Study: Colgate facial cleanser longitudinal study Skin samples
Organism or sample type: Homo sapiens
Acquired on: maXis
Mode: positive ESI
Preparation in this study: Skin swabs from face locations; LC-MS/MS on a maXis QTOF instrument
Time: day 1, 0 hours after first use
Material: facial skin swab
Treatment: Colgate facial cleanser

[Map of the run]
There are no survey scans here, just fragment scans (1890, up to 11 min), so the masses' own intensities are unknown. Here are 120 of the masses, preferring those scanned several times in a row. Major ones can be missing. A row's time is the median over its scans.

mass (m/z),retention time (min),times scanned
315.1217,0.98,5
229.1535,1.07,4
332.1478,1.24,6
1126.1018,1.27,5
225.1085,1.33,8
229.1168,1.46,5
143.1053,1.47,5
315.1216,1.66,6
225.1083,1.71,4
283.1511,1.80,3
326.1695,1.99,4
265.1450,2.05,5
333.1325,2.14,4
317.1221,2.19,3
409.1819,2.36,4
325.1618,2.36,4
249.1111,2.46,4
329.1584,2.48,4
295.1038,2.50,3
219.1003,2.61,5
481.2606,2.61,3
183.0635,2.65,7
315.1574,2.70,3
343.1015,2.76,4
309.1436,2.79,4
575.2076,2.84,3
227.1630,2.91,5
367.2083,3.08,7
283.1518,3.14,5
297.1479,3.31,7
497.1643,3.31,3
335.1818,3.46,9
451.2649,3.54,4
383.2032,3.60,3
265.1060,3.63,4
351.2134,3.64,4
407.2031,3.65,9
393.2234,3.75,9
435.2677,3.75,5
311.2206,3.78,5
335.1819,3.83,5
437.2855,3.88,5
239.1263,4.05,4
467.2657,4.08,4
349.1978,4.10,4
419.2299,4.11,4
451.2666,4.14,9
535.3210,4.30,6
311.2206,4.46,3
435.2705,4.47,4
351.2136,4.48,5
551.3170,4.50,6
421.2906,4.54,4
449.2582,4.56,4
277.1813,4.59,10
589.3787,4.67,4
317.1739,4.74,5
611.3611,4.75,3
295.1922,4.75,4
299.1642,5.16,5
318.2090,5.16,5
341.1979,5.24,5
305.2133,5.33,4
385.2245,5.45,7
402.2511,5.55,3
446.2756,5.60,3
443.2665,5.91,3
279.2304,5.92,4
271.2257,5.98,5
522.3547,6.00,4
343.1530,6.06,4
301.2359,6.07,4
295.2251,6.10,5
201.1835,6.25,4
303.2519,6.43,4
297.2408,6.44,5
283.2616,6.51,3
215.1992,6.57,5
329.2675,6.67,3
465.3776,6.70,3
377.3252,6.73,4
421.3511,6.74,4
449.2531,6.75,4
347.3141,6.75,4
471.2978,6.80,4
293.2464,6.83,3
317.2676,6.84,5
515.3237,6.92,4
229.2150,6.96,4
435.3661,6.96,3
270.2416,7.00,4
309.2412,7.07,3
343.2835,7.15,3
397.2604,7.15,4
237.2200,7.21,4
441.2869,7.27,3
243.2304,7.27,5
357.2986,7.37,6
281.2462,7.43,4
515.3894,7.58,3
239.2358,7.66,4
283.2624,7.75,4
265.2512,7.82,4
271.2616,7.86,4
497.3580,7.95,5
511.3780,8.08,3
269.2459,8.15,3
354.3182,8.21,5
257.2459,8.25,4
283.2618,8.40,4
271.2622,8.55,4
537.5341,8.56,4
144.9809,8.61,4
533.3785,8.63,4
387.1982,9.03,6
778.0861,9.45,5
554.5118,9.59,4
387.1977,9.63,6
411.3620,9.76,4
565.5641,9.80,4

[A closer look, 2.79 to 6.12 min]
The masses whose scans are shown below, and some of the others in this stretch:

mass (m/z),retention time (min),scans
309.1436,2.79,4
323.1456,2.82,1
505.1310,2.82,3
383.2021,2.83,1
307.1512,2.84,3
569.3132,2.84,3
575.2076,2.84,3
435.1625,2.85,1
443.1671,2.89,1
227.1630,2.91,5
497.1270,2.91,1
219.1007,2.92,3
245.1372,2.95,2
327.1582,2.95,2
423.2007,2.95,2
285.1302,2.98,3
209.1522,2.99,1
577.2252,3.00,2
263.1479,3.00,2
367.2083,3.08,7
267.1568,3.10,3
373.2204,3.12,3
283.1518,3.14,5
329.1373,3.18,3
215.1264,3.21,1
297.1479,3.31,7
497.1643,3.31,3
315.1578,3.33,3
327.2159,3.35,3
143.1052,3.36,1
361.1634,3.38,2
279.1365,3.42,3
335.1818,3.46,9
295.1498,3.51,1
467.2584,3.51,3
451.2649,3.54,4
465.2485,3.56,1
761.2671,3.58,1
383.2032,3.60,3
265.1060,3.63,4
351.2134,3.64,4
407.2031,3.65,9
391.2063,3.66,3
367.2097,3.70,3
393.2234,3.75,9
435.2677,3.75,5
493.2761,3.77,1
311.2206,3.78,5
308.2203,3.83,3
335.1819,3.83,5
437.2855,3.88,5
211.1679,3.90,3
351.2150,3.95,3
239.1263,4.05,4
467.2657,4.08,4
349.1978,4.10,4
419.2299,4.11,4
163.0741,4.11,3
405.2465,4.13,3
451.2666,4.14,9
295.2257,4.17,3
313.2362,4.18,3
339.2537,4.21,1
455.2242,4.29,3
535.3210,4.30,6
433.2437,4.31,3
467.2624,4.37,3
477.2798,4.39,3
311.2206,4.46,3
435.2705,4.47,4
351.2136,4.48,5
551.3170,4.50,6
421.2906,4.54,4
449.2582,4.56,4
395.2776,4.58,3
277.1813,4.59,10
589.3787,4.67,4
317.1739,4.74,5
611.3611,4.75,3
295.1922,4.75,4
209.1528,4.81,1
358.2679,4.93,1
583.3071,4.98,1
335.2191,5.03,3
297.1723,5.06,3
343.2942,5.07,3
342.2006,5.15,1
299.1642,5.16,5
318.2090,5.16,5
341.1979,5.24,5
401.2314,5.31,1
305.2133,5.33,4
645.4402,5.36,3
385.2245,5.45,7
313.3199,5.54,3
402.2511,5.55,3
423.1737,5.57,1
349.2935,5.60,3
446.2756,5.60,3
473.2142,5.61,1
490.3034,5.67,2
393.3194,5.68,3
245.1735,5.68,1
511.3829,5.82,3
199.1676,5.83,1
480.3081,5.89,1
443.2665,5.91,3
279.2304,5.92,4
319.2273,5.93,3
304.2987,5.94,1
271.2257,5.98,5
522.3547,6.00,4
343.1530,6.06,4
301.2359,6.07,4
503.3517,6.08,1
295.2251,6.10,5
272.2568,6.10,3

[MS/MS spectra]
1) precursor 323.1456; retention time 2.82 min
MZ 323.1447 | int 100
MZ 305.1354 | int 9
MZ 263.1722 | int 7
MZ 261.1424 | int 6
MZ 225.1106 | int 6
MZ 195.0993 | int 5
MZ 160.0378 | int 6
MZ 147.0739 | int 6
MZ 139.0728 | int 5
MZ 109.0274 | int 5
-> Tentative composition C15H24NaO6+.

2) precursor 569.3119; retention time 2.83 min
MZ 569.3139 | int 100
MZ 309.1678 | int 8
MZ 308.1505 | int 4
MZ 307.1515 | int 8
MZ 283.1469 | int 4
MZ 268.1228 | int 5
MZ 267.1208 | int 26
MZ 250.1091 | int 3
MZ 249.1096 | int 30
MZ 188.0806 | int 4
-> Tentatively dodecaethylene glycol, OCCOCCOCCOCCOCCOCCOCCOCCOCCOCCOCCOCCO (C24H50O13, [M+Na]+). Another ion of the same compound would help confirm this.

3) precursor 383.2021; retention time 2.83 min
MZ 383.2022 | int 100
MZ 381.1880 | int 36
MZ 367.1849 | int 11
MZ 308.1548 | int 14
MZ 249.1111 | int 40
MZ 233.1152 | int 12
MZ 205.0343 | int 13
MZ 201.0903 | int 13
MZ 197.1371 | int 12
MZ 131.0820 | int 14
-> Formula candidates: C15H31N2O9+ 0.29.

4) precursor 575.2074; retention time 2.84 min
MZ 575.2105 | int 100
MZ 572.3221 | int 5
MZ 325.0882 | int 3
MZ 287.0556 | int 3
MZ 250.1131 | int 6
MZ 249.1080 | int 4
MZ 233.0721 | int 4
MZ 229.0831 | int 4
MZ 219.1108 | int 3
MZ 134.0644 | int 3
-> Tentative composition C27H36NaO12+. This scan alone may not settle the call.

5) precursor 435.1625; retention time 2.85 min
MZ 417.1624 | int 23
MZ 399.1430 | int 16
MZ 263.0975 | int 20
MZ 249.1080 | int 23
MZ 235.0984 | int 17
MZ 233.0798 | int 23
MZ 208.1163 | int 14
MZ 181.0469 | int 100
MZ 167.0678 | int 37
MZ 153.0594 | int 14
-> Tentative composition C22H27O9+. This scan alone may not settle the call. Much of the strong signal is not assigned to this ion.

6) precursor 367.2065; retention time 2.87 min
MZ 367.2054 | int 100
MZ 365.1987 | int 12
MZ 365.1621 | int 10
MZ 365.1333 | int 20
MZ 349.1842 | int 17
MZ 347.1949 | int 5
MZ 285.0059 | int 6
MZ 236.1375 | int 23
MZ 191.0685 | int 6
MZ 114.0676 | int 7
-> Tentative composition C18H32NaO6+. This scan alone may not settle the call.

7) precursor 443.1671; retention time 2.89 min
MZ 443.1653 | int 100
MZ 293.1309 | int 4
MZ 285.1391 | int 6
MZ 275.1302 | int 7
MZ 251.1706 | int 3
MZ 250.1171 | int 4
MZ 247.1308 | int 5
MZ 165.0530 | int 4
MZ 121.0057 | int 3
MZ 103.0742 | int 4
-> Tentative composition C22H28NaO8+. This scan alone may not settle the call.

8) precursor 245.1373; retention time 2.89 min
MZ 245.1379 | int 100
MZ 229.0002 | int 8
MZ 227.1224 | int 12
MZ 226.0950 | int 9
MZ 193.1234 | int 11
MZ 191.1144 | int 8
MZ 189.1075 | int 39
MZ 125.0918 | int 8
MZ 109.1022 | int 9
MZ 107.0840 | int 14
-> Composition C12H21O5+; not identified further. This scan alone may not settle the call.

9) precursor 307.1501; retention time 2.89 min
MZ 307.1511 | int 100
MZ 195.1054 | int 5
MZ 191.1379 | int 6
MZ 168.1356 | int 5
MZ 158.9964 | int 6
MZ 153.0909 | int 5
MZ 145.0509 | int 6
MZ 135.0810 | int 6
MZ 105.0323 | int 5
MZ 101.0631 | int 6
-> Tentative composition C15H24NaO5+. This scan alone may not settle the call.

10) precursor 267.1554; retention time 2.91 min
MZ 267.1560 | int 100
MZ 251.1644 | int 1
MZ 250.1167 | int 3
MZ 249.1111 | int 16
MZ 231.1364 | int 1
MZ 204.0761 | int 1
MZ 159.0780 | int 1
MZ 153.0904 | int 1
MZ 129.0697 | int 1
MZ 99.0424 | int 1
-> Composition C13H24NaO4+; not identified further.

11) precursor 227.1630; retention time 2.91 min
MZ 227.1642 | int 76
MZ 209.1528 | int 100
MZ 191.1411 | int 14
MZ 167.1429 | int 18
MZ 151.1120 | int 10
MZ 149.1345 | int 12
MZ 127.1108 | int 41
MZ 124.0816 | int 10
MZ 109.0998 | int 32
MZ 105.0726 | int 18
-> C13H23O3+; most likely C13H22O3 as [M+H]+. No structure assigned. This scan alone may not settle the call.
Peak formulas, by exact mass:
- m/z 109.0998 C8H13+
- m/z 127.1108 C8H15O+
- m/z 151.1120 C10H15O+ (C3H8O2 lost)
- m/z 167.1429 C11H19O+ (C2H4O2 lost)
- m/z 191.1411 C13H19O+ (2 H2O lost)
- m/z 209.1528 C13H21O2+ (H2O lost)
- m/z 227.1642 precursor

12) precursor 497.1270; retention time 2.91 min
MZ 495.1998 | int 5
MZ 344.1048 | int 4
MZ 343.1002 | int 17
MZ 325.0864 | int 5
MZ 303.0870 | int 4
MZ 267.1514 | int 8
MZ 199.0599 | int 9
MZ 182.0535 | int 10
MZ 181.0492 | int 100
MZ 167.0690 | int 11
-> C22H25O13+; most likely C22H24O13 as [M+H]+. No structure assigned. Likely class: Tannins.
Structure candidates for C22H24O13 [M+H]+, most likely first:
- COc1cc(C(=O)OCC2OC(Oc3ccc(O)c(C(=O)O)c3)C(O)C(O)C2O)cc(OC)c1O 24%
- not listed 76%
Peak formulas, by exact mass:
- m/z 167.0690 C9H11O3+
- m/z 181.0492 C9H9O4+
- m/z 199.0599 C9H11O5+
- m/z 303.0870 C16H15O6+
- m/z 343.1002 C15H19O9+

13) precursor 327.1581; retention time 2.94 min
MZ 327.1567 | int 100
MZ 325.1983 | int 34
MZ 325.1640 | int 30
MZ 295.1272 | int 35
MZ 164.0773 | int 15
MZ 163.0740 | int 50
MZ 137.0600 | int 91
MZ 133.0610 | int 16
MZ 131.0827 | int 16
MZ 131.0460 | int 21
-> Composition C20H23O4+; not identified further.

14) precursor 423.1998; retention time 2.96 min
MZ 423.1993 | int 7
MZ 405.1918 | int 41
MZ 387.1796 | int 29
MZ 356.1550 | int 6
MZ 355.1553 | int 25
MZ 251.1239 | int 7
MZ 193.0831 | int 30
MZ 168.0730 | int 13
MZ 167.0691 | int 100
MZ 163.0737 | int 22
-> Tentatively 5,5'-Dimethoxysecoisolariciresinol, COc1cc(CC(CO)C(CO)Cc2cc(OC)c(O)c(OC)c2)cc(OC)c1O (C22H30O8, [M+H]+). Likely class: Dibenzylbutane lignans.
Structure candidates for C22H30O8 [M+H]+, most likely first:
- 5,5'-Dimethoxysecoisolariciresinol, COc1cc(CC(CO)C(CO)Cc2cc(OC)c(O)c(OC)c2)cc(OC)c1O 57%
- not listed 43%
Peak formulas, by exact mass:
- m/z 163.0737 C10H11O2+
- m/z 167.0691 C9H11O3+
- m/z 355.1553 C21H23O5+
- m/z 387.1796 C22H27O6+ (2 H2O lost)
- m/z 405.1918 C22H29O7+ (H2O lost)
- m/z 423.1993 precursor

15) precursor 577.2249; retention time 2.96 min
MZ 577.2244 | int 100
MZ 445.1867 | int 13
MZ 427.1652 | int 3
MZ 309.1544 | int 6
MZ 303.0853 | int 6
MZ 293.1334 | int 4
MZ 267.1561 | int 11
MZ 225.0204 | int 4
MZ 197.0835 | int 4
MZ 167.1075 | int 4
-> Tentative composition C27H38NaO12+. This scan alone may not settle the call.
Peak formulas, by exact mass:
- m/z 309.1544 C13H25O8+
- m/z 445.1867 C24H29O8+
- m/z 577.2244 precursor

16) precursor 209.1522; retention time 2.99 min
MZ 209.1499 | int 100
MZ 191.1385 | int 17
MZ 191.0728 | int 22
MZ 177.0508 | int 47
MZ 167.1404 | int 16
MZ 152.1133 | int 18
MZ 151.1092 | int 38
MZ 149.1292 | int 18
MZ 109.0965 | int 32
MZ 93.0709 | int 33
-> Composition C13H21O2+; not identified further. This scan alone may not settle the call.

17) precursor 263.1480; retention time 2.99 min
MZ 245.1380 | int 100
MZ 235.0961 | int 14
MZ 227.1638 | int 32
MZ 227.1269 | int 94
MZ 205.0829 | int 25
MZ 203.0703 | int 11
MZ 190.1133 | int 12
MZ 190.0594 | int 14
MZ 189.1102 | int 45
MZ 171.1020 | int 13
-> C12H23O6+; most likely C12H22O6 as [M+H]+. No structure assigned. Likely class: Hydroxy acids and derivatives. This scan alone may not settle the call.
Peak formulas, by exact mass:
- m/z 171.1020 C9H15O3+ (C3H8O3 lost)
- m/z 189.1102 C9H17O4+ (C3H6O2 lost)
- m/z 227.1269 C12H19O4+ (2 H2O lost)
- m/z 245.1380 C12H21O5+ (H2O lost)

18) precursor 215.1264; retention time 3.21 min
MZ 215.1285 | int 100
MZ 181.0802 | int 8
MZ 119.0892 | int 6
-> Tentative composition C11H19O4+. This scan alone may not settle the call.

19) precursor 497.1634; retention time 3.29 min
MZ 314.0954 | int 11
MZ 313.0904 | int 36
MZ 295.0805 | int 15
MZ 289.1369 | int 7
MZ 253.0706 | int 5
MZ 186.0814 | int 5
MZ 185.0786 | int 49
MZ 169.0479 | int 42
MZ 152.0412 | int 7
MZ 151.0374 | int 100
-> C23H29O12+; most likely C23H28O12 as [M+H]+. No structure assigned.
Structure candidates for C23H28O12 [M+H]+, most likely first:
- COc1cc(C(=O)OCC2OC(Oc3cc(OC)c(OC)c(OC)c3)C(O)C(O)C2O)ccc1O 44%
- not listed 56%
Peak formulas, by exact mass:
- m/z 151.0374 C8H7O3+
- m/z 169.0479 C8H9O4+
- m/z 253.0706 C12H13O6+
- m/z 295.0805 C14H15O7+
- m/z 313.0904 C14H17O8+

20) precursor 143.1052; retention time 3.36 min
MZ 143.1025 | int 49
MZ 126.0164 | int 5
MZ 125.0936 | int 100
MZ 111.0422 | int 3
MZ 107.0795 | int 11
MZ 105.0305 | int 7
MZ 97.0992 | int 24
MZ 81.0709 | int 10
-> Composition C8H15O2+; not identified further. This scan alone may not settle the call.

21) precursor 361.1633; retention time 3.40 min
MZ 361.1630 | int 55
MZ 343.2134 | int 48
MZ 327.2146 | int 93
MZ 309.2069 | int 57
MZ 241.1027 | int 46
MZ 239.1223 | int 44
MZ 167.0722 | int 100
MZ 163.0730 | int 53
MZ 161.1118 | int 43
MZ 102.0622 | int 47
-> Tentative composition C20H25O6+. This scan alone may not settle the call. Much of the strong signal is not assigned to this ion.

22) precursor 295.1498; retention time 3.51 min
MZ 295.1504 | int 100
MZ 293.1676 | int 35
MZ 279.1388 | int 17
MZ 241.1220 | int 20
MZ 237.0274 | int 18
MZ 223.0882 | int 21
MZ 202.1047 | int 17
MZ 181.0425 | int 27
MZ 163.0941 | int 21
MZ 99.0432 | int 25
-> No confident match or formula.

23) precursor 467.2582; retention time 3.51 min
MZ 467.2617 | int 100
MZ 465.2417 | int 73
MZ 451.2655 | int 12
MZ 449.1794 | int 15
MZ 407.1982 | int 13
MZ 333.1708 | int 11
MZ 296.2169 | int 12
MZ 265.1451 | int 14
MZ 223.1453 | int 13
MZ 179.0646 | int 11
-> Ion C22H36FN6O2S+; neutral C22H35FN6O2S, RDBE 8; structure open.
Peak formulas, by exact mass:
- m/z 407.1982 C19H28FN6OS+ (C3H8O lost)
- m/z 467.2617 precursor

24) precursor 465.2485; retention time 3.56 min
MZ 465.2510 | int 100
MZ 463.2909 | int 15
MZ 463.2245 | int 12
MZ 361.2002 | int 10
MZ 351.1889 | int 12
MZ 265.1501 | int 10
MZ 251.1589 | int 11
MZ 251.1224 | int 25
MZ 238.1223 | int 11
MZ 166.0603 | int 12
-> Unassigned.

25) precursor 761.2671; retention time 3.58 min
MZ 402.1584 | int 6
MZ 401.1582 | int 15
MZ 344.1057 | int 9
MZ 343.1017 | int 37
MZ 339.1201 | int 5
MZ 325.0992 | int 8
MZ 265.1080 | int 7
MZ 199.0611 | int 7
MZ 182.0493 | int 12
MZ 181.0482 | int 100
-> Composition C37H45O17+; not identified further. Likely class: Lignan glycosides.
Peak formulas, by exact mass:
- m/z 181.0482 C9H9O4+
- m/z 199.0611 C9H11O5+
- m/z 265.1080 C14H17O5+
- m/z 339.1201 C20H19O5+
- m/z 343.1017 C15H19O9+
- m/z 401.1582 C22H25O7+

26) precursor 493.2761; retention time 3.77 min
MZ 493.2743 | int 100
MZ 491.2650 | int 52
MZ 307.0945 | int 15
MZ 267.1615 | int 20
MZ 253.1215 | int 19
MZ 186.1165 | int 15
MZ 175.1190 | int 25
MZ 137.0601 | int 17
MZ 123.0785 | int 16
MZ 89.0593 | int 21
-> Small ions: 89.0593 C4H9O2+. Possible markers: 89.0593 (polyethylene glycol unit).

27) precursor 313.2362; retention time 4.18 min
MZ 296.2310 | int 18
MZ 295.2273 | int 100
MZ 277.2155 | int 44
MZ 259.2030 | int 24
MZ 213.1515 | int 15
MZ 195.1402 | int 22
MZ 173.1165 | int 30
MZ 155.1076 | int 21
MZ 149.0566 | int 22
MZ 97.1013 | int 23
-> Composition C18H33O4+; not identified further.
Peak formulas, by exact mass:
- m/z 97.1013 C7H13+
- m/z 173.1165 C9H17O3+
- m/z 259.2030 C18H27O+ (3 H2O lost)
- m/z 277.2155 C18H29O2+ (2 H2O lost)
- m/z 295.2273 C18H31O3+ (H2O lost)

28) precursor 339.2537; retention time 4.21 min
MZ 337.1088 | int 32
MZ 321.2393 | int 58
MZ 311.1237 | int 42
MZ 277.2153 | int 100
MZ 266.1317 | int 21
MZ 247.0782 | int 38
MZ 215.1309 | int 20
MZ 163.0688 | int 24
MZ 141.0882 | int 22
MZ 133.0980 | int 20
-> Tentative composition C20H35O4+. Much of the strong signal is not assigned to this ion.

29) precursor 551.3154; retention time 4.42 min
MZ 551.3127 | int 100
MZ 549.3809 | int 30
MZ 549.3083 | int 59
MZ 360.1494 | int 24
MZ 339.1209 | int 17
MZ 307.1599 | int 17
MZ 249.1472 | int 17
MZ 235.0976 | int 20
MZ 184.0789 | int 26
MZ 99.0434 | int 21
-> Unknown.

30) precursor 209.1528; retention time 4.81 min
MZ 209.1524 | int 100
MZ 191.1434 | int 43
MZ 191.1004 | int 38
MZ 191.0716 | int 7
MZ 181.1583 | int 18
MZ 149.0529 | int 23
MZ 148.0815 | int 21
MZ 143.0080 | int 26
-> Tentative composition C13H21O2+.

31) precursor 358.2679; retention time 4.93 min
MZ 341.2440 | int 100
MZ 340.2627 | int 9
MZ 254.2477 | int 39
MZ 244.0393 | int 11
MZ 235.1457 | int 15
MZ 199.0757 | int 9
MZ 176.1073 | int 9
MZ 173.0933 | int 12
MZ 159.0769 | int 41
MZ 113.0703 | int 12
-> C18H36N3O4+; most likely C18H35N3O4 as [M+H]+. No structure assigned.
Peak formulas, by exact mass:
- m/z 113.0703 C5H9N2O+
- m/z 159.0769 C6H11N2O3+
- m/z 176.1073 C11H14NO+
- m/z 254.2477 C16H32NO+
- m/z 341.2440 C18H33N2O4+ (NH3 lost)

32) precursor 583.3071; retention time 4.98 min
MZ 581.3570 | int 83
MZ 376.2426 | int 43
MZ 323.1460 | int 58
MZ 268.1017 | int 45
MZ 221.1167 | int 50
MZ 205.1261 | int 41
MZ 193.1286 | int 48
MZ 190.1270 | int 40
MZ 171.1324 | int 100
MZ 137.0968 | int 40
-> Composition C28H48NaO11+; not identified further. Another ion of the same compound would help confirm this.

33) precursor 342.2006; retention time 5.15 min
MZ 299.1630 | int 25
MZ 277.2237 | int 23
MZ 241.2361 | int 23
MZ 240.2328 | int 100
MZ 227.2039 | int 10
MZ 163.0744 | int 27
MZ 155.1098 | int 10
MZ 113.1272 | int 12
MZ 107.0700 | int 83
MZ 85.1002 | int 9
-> Small ions: 107.0700 C4H11O3+, 85.1002 C6H13+.

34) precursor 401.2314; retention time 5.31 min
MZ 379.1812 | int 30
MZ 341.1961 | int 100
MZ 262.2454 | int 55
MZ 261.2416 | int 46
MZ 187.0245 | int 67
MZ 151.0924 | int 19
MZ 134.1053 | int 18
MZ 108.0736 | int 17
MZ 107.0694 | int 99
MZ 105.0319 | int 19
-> Tentative composition C24H33O5+. This scan alone may not settle the call. Much of the strong signal is not assigned to this ion.

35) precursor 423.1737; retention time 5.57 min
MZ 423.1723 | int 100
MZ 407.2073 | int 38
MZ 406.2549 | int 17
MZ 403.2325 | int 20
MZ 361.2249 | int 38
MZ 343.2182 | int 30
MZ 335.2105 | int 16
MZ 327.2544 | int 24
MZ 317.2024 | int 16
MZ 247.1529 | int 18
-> Neutral losses: SO3 to 343.2182.

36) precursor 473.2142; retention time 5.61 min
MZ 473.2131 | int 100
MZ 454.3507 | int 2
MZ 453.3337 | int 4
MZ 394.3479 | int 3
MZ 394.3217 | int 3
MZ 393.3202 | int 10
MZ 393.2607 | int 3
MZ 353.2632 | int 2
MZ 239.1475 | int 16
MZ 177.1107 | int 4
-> No confident match or formula.

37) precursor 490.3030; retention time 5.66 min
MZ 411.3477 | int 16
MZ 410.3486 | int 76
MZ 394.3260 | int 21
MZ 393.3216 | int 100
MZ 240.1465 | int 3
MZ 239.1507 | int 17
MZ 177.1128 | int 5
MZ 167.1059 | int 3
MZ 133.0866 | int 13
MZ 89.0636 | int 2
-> C21H48NO9S+; most likely C21H44O9S as [M+NH4]+. No structure assigned.
Structure candidates for C21H44O9S [M+NH4]+, most likely first:
- CCCCCCCCCCCOCCOCCOCCOCCOCCOS(=O)(=O)O (in silico) 17%
- not listed 83%
Peak formulas, by exact mass:
- m/z 133.0866 C6H13O3+
- m/z 177.1128 C8H17O4+
- m/z 393.3216 C21H45O6+ (H3NO3S lost)

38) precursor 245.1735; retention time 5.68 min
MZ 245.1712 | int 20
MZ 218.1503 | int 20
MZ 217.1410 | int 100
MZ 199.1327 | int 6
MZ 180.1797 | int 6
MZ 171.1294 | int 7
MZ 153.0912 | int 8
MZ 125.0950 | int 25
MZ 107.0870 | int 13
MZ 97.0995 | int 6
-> Formula C13H24O4, ion [M+H]+. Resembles Diethyl azelate (CCOC(=O)CCCCCCCC(=O)OCC) but not peak for peak; possibly an isomer.
Peak formulas, by exact mass:
- m/z 97.0995 C7H13+
- m/z 125.0950 C8H13O+
- m/z 199.1327 C11H19O3+ (C2H6O lost)
- m/z 217.1410 C11H21O4+ (C2H4 lost)
- m/z 245.1712 precursor

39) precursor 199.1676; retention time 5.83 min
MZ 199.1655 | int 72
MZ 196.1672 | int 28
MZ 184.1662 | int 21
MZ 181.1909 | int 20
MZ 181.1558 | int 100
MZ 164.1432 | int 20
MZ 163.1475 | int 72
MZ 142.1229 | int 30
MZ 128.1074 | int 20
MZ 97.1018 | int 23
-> Neutral losses: H2O to 181.1558. Small ions: 142.1229 C8H16NO+, 128.1074 C7H14NO+.

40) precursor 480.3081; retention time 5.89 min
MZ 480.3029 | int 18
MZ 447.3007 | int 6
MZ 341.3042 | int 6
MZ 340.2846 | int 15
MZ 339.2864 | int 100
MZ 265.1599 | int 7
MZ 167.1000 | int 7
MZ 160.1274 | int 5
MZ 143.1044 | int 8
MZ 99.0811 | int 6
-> Fragments are those of a lysophosphatidylethanolamine. Mass fits LPE 18:1, C23H46NO7P, as [M+H]+.
Peak formulas, by exact mass:
- m/z 99.0811 C6H11O+
- m/z 339.2864 C21H39O3+
- m/z 340.2846 C20H38NO3+
- m/z 341.3042 C21H41O3+
- m/z 480.3029 precursor

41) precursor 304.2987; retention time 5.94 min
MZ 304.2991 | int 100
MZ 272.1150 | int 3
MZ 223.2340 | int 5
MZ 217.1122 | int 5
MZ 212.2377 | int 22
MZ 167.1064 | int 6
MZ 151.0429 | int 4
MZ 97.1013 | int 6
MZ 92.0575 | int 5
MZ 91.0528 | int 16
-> Composition C21H38N+; not identified further. Likely class: Benzene and substituted derivatives.
Peak formulas, by exact mass:
- m/z 91.0528 C7H7+
- m/z 97.1013 C7H13+
- m/z 212.2377 C14H30N+ (C7H8 lost)
- m/z 304.2991 precursor

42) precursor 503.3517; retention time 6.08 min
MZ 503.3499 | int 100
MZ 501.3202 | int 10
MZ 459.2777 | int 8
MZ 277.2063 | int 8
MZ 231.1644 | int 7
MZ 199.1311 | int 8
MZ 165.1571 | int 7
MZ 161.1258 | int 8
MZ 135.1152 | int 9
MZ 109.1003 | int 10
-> Tentative composition C25H52NaO8+. Another ion of the same compound would help confirm this.

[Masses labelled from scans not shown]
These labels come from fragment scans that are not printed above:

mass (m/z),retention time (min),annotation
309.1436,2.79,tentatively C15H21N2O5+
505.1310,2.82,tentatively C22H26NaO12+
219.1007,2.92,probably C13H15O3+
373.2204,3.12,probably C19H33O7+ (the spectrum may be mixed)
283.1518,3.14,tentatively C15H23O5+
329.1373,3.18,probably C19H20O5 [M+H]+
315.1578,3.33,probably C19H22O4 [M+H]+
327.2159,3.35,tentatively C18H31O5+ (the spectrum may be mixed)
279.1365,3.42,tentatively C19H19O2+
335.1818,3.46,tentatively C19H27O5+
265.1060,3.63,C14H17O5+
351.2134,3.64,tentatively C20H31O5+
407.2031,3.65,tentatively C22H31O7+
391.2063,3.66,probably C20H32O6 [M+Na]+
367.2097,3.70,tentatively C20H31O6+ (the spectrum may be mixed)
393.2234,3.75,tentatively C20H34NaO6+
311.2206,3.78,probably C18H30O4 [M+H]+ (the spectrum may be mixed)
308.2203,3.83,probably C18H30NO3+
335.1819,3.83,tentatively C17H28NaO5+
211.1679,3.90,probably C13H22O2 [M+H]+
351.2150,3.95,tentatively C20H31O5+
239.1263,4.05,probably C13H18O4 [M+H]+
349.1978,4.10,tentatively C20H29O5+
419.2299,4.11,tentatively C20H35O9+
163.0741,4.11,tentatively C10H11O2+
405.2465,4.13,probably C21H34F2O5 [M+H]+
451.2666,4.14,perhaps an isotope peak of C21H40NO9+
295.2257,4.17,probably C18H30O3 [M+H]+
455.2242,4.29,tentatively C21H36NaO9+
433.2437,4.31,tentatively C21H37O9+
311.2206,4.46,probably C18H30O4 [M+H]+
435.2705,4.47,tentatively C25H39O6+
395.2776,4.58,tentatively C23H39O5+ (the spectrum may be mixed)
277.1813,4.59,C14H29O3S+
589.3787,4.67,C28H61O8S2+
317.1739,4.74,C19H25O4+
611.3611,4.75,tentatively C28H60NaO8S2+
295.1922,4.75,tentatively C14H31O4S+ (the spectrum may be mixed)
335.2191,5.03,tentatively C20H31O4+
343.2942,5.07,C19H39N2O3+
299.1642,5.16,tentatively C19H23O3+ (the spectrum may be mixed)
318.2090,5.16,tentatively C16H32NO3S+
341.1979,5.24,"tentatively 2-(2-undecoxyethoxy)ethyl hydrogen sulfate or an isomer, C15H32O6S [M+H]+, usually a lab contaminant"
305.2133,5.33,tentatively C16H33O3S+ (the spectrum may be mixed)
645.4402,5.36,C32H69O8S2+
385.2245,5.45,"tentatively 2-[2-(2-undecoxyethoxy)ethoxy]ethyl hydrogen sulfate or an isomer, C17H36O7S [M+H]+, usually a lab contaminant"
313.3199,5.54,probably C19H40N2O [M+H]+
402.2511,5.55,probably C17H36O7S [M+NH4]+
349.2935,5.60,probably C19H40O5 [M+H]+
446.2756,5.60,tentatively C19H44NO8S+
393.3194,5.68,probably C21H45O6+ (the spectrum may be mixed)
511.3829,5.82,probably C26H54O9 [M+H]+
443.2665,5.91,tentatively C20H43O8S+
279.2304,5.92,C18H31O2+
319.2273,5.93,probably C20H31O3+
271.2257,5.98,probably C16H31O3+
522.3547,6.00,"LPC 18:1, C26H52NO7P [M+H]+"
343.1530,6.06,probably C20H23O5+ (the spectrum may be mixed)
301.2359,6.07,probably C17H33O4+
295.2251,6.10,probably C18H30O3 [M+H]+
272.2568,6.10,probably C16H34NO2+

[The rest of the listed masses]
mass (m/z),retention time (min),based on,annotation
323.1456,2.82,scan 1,tentatively C15H24NaO6+
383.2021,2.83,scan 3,unknown
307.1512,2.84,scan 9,"tentatively C15H24NaO5+, in a PEG-type series, so probably a contaminant"
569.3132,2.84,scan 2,"tentatively dodecaethylene glycol, C24H50O13 [M+Na]+, usually a lab contaminant"
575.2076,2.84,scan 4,tentatively C27H36NaO12+
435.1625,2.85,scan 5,tentatively C22H27O9+ (the spectrum may be mixed)
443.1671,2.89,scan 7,tentatively C22H28NaO8+
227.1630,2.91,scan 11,probably C13H22O3 [M+H]+
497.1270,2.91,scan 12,probably C22H24O13 [M+H]+
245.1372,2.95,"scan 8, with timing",probably [M+H-H2O]+ of the molecule that gives 263.1479 (C12H22O6)
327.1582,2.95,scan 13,probably C20H23O4+
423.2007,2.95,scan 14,"tentatively 5,5'-Dimethoxysecoisolariciresinol, C22H30O8 [M+H]+"
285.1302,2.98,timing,probably [M+Na]+ of the molecule that gives 263.1479 (C12H22O6)
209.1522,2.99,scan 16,probably C13H21O2+
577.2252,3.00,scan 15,tentatively C27H38NaO12+
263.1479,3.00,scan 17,probably C12H22O6 [M+H]+
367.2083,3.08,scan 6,tentatively C18H32NaO6+
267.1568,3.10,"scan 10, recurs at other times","probably C13H24NaO4+ (perhaps background, or a peak's tail)"
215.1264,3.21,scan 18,tentatively C11H19O4+
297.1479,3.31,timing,probably [M+H-H2O]+ of the molecule that gives 315.1578 (C19H22O4)
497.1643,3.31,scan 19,probably C23H28O12 [M+H]+
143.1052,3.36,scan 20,probably C8H15O2+
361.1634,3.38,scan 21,tentatively C20H25O6+ (the spectrum may be mixed)
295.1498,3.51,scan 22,unknown
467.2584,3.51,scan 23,C22H36FN6O2S+
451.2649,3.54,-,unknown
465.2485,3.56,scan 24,unknown
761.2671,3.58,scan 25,C37H45O17+
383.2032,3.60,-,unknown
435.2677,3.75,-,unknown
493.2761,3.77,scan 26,unknown
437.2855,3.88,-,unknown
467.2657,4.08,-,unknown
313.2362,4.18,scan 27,C18H33O4+
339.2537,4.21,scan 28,tentatively C20H35O4+ (the spectrum may be mixed)
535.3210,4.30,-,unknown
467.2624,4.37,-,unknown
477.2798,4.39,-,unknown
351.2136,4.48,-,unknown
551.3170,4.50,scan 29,unknown
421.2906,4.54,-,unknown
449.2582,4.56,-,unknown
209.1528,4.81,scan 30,tentatively C13H21O2+
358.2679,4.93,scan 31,probably C18H35N3O4 [M+H]+
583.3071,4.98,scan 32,probably C28H48NaO11+
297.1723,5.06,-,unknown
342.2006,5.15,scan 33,unknown
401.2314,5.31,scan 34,tentatively C24H33O5+ (the spectrum may be mixed)
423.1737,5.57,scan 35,unknown
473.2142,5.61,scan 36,unknown
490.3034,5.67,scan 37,probably C21H44O9S [M+NH4]+
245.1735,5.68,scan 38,"tentatively Diethyl azelate or an isomer, C13H24O4 [M+H]+, usually a lab contaminant"
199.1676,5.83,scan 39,unknown
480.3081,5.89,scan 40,"LPE 18:1, C23H46NO7P [M+H]+"
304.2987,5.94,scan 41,C21H38N+
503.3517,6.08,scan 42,tentatively C25H52NaO8+

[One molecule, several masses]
- At 3.00 min, 3 masses probably come from one molecule, C12H22O6: 263.1479 [M+H]+, 285.1302 [M+Na]+ and 245.1372 [M+H-H2O]+.
- At 3.33 min, 2 masses probably come from one molecule, C19H22O4: 315.1578 [M+H]+ and 297.1479 [M+H-H2O]+.